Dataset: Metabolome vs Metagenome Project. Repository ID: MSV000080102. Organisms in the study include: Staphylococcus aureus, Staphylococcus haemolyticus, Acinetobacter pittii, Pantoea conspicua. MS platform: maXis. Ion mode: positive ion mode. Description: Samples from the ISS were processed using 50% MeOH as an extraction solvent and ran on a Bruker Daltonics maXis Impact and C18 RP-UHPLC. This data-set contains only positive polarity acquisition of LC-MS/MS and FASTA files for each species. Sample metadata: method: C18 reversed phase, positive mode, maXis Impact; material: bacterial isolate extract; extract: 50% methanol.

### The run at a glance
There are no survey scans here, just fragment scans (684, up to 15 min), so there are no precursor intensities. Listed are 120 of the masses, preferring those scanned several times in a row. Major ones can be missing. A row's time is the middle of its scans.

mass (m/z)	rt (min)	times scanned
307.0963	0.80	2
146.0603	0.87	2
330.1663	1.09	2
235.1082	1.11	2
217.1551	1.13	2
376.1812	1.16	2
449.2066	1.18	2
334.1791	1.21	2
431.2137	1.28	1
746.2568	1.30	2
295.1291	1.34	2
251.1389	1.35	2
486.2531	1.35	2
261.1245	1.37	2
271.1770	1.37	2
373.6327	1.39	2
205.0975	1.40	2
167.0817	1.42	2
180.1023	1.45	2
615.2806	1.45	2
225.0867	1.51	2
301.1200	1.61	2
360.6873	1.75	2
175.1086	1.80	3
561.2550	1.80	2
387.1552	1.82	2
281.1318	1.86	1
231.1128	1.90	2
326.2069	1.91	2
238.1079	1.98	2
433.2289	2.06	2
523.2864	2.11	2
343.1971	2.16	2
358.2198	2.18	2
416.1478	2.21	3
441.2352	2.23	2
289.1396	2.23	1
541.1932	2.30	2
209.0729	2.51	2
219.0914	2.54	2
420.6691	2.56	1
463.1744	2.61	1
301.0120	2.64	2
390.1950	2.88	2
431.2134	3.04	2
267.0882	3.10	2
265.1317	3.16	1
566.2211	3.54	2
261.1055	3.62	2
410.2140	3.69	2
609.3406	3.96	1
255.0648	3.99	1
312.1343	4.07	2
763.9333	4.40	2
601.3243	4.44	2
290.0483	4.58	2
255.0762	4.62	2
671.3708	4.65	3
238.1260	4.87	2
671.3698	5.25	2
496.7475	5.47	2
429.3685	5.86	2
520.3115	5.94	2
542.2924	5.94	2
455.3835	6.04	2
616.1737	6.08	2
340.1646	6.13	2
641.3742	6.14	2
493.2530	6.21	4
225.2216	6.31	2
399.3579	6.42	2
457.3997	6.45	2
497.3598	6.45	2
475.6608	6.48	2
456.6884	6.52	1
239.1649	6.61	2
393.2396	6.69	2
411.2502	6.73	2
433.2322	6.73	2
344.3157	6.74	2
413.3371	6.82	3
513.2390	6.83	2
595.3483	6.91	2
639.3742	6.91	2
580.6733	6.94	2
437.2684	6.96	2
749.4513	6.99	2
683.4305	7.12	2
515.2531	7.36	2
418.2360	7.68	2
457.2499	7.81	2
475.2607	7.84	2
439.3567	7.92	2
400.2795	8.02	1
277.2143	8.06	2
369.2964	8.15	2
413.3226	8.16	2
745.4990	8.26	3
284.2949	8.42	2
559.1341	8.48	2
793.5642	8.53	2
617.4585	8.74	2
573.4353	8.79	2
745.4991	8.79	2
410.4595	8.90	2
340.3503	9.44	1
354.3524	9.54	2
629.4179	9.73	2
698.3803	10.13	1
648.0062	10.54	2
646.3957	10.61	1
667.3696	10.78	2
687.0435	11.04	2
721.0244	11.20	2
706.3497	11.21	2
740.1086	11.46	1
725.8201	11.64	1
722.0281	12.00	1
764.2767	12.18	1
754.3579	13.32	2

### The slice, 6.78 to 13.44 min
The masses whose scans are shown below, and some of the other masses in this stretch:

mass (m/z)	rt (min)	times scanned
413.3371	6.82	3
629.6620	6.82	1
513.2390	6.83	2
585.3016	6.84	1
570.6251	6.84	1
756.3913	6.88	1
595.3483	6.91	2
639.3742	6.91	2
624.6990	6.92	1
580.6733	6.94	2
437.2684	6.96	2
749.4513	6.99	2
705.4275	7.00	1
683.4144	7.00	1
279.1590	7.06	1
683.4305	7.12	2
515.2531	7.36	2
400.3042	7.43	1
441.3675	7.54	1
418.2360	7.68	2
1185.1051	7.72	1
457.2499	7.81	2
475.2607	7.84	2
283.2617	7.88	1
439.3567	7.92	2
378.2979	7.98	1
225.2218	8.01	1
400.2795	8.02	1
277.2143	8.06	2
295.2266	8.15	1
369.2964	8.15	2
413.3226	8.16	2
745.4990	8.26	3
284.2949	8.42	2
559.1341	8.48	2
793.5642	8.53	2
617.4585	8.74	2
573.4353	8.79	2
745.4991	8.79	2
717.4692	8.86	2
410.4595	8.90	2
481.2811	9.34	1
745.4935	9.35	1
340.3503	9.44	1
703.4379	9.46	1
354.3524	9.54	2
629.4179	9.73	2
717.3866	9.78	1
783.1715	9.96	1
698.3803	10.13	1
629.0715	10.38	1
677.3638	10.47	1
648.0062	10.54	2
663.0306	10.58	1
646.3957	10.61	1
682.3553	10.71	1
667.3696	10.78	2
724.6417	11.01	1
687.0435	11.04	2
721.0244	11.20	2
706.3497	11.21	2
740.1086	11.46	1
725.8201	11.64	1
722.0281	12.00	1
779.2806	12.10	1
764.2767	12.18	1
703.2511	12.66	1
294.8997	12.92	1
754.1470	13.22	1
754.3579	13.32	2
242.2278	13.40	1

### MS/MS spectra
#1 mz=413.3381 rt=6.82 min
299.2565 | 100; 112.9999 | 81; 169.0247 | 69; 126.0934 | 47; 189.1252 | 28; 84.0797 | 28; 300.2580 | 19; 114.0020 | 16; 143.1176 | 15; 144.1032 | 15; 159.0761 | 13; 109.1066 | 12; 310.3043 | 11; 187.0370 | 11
The ion is C23H45N2O4+. This scan alone may not settle the call.

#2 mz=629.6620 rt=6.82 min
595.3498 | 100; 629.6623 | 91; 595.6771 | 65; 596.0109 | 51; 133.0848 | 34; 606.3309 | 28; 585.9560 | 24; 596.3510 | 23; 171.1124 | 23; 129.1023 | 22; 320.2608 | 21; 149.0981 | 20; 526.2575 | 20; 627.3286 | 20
Small ions: 129.1023 C6H13N2O+. No formula scored well. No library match.

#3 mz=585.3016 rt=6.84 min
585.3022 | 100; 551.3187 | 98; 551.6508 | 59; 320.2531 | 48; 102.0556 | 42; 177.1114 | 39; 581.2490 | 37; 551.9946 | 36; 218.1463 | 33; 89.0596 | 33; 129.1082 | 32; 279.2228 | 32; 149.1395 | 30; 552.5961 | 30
Small ions: 149.1395 C5H17N4O+, 102.0556 C4H8NO2+, 89.0596 C4H9O2+. Possible markers: 89.0596 (polyethylene glycol unit). No formula scored well. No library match.

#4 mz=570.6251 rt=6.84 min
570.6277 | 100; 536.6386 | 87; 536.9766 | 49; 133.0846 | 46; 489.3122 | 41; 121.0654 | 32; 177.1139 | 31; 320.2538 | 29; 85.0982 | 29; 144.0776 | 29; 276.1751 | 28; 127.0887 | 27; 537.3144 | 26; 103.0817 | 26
Precursor loses H2S to 536.6386. Small ions: 121.0654 C8H9O+. No formula scored well. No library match.

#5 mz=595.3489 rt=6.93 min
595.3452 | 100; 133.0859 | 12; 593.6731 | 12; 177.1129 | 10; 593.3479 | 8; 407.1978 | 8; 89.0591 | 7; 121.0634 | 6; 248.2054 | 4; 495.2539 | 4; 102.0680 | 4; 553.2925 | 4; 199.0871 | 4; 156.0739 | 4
Small ions: 133.0859 C6H13O3+, 89.0591 C4H9O2+. Possible markers: 133.0859 (polyethylene glycol unit), 89.0591 (polyethylene glycol unit). No formula scored well. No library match.

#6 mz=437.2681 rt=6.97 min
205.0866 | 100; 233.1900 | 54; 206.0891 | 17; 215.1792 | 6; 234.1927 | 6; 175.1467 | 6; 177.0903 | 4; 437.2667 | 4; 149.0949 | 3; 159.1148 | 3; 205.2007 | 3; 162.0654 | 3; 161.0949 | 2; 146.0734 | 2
The ion is C28H37O4+.
Fragment ions:
- 177.0903 C11H13O2+
- 205.0866 C12H13O3+
- 215.1792 C16H23+
- 233.1900 C16H25O+
- 437.2667 C28H37O4+ (precursor)

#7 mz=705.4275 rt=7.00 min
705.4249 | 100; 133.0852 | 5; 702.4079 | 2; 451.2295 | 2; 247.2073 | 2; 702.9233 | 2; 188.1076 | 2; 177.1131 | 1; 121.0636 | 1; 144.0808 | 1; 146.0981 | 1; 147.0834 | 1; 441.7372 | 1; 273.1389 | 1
Small ions: 144.0808 C10H10N+. No formula scored well. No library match.

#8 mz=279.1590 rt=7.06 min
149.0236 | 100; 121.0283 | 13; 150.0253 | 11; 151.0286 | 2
Ion C16H23O4+, likely [M+H]+ of C16H22O4; structure open. Class: Benzene and substituted derivatives.
Ranked candidates for C16H22O4 [M+H]+:
- Dibutyl phthalate, CCCCOC(=O)c1ccccc1C(=O)OCCCC (0.29)
- Octyl hydrogen phthalate, CCCCCCCCOC(=O)c1ccccc1C(=O)O (0.18)
- Diisobutyl phthalate, CC(C)COC(=O)c1ccccc1C(=O)OCC(C)C (0.09)
- Butyl isobutyl phthalate, CCCCOC(=O)c1ccccc1C(=O)OCC(C)C (0.04)
- MEHP, CCCCC(CC)COC(=O)c1ccccc1C(=O)O (0.03)
- something else (0.37)
Fragment ions:
- 121.0283 C7H5O2+ (C9H18O2 lost)
- 149.0236 C8H5O3+ (C8H18O lost)

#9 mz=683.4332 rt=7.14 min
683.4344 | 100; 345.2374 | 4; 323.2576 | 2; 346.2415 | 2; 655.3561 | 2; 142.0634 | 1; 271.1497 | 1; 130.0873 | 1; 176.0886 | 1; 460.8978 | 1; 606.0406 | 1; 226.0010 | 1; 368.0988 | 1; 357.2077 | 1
Tentative composition C35H64NaO11+. This ion alone may not settle the call.

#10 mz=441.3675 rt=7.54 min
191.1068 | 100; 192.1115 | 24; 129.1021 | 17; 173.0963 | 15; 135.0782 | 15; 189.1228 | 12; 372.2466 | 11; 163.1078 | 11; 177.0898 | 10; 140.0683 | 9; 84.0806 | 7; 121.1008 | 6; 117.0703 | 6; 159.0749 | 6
Tentative composition C25H49N2O4+. This scan alone may not settle the call.
Ranked candidates for C25H48N2O4 [M+H]+:
- 6-(dodecanoylamino)-2-(heptanoylamino)hexanoic acid, CCCCCCCCCCCC(=O)NCCCCC(NC(=O)CCCCCC)C(=O)O (0.10)
- something else (0.90)
Fragment ions:
- 84.0806 C5H10N+
- 117.0703 C9H9+
- 121.1008 C9H13+
- 129.1021 C6H13N2O+
- 163.1078 C6H15N2O3+
- 173.0963 C12H13O+
- 177.0898 C11H13O2+
- 189.1228 C8H17N2O3+
- 191.1068 C12H15O2+

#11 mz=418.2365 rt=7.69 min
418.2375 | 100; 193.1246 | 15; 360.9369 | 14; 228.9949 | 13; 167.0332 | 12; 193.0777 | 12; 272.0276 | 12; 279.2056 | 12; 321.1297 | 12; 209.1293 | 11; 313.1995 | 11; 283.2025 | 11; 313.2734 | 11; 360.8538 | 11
Tentative composition C25H33NNaO3+. This ion alone may not settle the call.

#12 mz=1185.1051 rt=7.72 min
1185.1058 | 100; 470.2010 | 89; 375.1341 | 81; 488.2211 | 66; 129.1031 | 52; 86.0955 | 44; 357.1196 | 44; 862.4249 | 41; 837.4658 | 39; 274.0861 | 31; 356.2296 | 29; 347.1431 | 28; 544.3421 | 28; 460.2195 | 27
Small ions: 129.1031 C6H13N2O+, 86.0955 C5H12N+. Possible markers: 86.0955 (leucine or isoleucine immonium). No formula scored well. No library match.

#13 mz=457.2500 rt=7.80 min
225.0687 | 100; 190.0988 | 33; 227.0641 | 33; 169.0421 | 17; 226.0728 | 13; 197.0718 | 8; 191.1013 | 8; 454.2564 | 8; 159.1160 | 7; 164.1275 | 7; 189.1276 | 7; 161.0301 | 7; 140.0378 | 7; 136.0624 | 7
Small ions: 164.1275 C7H18NO3+, 159.1160 C12H15+. No formula scored well. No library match.

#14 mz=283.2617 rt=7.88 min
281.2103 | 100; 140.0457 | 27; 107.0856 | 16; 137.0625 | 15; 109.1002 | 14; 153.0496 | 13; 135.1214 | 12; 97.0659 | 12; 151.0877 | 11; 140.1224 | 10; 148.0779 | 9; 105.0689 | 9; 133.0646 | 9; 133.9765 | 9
Tentative composition C18H35O2+. This scan alone may not settle the call. Much of the strong signal is not assigned to this ion.

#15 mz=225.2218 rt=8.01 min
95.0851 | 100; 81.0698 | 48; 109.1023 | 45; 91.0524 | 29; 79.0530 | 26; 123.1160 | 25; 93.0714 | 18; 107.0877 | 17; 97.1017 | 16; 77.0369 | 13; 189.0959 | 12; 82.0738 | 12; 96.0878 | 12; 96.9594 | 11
Tentative composition C15H29O+.

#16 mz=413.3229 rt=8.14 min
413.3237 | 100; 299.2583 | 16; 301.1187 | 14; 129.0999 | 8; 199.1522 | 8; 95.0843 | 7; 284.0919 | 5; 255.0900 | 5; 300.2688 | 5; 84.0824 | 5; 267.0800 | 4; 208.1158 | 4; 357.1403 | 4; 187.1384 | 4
No formula scored well. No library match.

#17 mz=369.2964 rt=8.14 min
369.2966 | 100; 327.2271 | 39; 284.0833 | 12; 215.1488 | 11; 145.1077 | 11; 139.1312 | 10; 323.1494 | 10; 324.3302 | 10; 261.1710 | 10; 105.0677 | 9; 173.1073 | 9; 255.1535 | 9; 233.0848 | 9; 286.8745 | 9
Small ions: 145.1077 C5H13N4O+. No formula scored well. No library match.

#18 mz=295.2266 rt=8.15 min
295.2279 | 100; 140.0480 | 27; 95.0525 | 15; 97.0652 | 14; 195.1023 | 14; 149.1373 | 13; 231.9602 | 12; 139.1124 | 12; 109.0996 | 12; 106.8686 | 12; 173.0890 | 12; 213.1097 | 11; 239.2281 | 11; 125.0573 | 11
The ion is C18H31O3+.

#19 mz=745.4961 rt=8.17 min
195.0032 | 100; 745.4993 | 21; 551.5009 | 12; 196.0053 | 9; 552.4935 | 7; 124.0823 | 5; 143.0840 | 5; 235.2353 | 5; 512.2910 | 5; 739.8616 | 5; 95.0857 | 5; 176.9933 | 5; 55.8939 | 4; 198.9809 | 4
Tentative composition C38H75NaO10P+. Class: Glycerophospholipids.
Fragment ions:
- 95.0857 C7H11+
- 195.0032 C3H9NaO6P+
- 745.4993 C38H75NaO10P+ (precursor)

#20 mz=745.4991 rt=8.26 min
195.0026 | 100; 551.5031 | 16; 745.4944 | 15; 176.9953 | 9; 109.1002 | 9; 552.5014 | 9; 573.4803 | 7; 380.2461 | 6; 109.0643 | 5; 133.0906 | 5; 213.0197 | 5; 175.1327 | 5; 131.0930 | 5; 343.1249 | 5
Ion C38H75NaO10P+, likely [M+Na]+ of C38H75O10P; structure open. Class: Glycerophospholipids.
Fragment ions:
- 109.0643 C7H9O+
- 109.1002 C8H13+
- 175.1327 C9H19O3+
- 195.0026 C3H9NaO6P+
- 745.4944 C38H75NaO10P+ (precursor)

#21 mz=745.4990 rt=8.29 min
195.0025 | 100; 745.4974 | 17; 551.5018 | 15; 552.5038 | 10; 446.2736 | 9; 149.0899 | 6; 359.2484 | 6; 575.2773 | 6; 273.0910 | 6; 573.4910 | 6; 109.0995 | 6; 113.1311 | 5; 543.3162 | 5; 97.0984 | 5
Ion C38H75NaO10P+, likely [M+Na]+ of C38H75O10P; structure open. Class: Glycerophospholipids.
Fragment ions:
- 195.0025 C3H9NaO6P+
- 745.4974 C38H75NaO10P+ (precursor)

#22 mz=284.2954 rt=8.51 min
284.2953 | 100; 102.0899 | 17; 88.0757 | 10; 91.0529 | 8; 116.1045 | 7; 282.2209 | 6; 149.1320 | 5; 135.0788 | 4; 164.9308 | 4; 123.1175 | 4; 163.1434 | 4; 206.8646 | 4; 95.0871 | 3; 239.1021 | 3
Tentative composition C18H38NO+.

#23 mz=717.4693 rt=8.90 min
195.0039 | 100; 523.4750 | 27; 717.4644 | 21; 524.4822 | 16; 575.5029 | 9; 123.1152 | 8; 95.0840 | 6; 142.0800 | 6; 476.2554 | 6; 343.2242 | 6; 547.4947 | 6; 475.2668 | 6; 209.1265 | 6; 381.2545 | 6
Tentative composition C36H71NaO10P+. Class: Glycerophospholipids.
Fragment ions:
- 475.2668 C20H44O10P+
- 575.5029 C35H68NaO4+ (CH3O6P lost)
- 717.4644 C36H71NaO10P+ (precursor)

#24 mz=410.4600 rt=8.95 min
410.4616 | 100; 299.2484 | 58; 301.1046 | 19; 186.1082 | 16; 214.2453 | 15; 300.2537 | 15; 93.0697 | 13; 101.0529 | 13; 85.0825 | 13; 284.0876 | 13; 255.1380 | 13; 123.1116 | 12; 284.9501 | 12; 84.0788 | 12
Small ions: 93.0697 C7H9+. No formula scored well. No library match.

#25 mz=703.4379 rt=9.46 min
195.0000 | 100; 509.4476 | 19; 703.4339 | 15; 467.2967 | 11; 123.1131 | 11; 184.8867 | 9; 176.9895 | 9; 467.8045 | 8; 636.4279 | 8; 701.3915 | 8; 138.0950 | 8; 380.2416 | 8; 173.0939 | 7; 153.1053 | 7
No formula scored well. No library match.

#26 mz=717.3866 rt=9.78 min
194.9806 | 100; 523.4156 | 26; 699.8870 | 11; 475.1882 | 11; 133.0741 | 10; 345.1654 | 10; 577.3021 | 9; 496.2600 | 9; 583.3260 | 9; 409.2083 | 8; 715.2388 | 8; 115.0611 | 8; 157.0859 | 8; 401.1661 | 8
Small ions: 157.0859 C8H13O3+. No formula scored well. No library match.

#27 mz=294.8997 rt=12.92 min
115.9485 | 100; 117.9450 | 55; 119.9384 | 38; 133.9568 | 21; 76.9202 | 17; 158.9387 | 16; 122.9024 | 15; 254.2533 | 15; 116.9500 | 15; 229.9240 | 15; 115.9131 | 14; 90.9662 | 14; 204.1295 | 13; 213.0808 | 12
Likely inorganic or metal-containing ion.

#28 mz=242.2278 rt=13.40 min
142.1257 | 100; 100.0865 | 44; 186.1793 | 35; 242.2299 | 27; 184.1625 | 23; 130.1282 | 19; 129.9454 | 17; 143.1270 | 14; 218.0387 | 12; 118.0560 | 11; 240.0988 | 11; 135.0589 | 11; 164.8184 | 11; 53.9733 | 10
No formula scored well. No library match.

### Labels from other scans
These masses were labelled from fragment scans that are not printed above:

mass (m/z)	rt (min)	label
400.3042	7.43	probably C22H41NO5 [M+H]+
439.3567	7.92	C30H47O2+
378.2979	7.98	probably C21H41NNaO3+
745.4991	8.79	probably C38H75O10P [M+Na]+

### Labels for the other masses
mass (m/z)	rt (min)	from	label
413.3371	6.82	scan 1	probably C23H45N2O4+
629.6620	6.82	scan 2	unknown
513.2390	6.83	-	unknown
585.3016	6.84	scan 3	unknown
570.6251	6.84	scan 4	unknown
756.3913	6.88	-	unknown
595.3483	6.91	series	likely an ethoxylated polymer, one of a series 44.026 Da apart in neutral mass
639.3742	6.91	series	likely an ethoxylated polymer, one of a series 44.026 Da apart in neutral mass
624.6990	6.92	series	likely an ethoxylated polymer, one of a series 44.026 Da apart in neutral mass
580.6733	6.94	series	likely an ethoxylated polymer, one of a series 44.026 Da apart in neutral mass
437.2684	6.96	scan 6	C28H37O4+
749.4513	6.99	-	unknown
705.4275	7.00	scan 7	unknown
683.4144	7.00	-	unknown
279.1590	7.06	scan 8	probably C16H22O4 [M+H]+
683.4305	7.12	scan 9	tentatively C35H64NaO11+
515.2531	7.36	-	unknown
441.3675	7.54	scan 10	tentatively C25H49N2O4+
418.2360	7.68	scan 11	tentatively C25H33NNaO3+
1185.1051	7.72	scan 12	unknown
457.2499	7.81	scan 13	unknown
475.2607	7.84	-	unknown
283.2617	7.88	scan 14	tentatively C18H35O2+ (the spectrum may be mixed)
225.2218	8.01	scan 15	tentatively C15H29O+
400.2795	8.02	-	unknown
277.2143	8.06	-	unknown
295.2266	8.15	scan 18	probably C18H31O3+
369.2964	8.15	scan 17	unknown
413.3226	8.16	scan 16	unknown
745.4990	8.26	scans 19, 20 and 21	probably C38H75O10P [M+Na]+
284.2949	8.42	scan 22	tentatively C18H38NO+
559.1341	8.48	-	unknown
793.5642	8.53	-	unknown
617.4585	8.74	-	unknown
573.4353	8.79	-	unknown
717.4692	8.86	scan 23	tentatively C36H71NaO10P+
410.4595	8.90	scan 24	unknown
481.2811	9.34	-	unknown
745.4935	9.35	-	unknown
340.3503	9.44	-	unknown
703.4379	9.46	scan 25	unknown
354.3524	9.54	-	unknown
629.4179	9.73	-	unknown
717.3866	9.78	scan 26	unknown
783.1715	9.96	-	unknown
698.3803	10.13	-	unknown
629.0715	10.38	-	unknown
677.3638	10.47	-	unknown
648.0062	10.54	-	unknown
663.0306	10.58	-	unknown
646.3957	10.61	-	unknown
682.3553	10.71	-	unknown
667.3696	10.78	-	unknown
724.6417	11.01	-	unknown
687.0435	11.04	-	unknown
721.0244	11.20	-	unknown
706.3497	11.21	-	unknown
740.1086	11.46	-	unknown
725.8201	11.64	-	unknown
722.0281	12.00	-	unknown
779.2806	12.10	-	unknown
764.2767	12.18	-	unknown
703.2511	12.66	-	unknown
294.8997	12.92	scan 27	probably an inorganic or metal-containing ion
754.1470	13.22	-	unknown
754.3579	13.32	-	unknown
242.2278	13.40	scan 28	unknown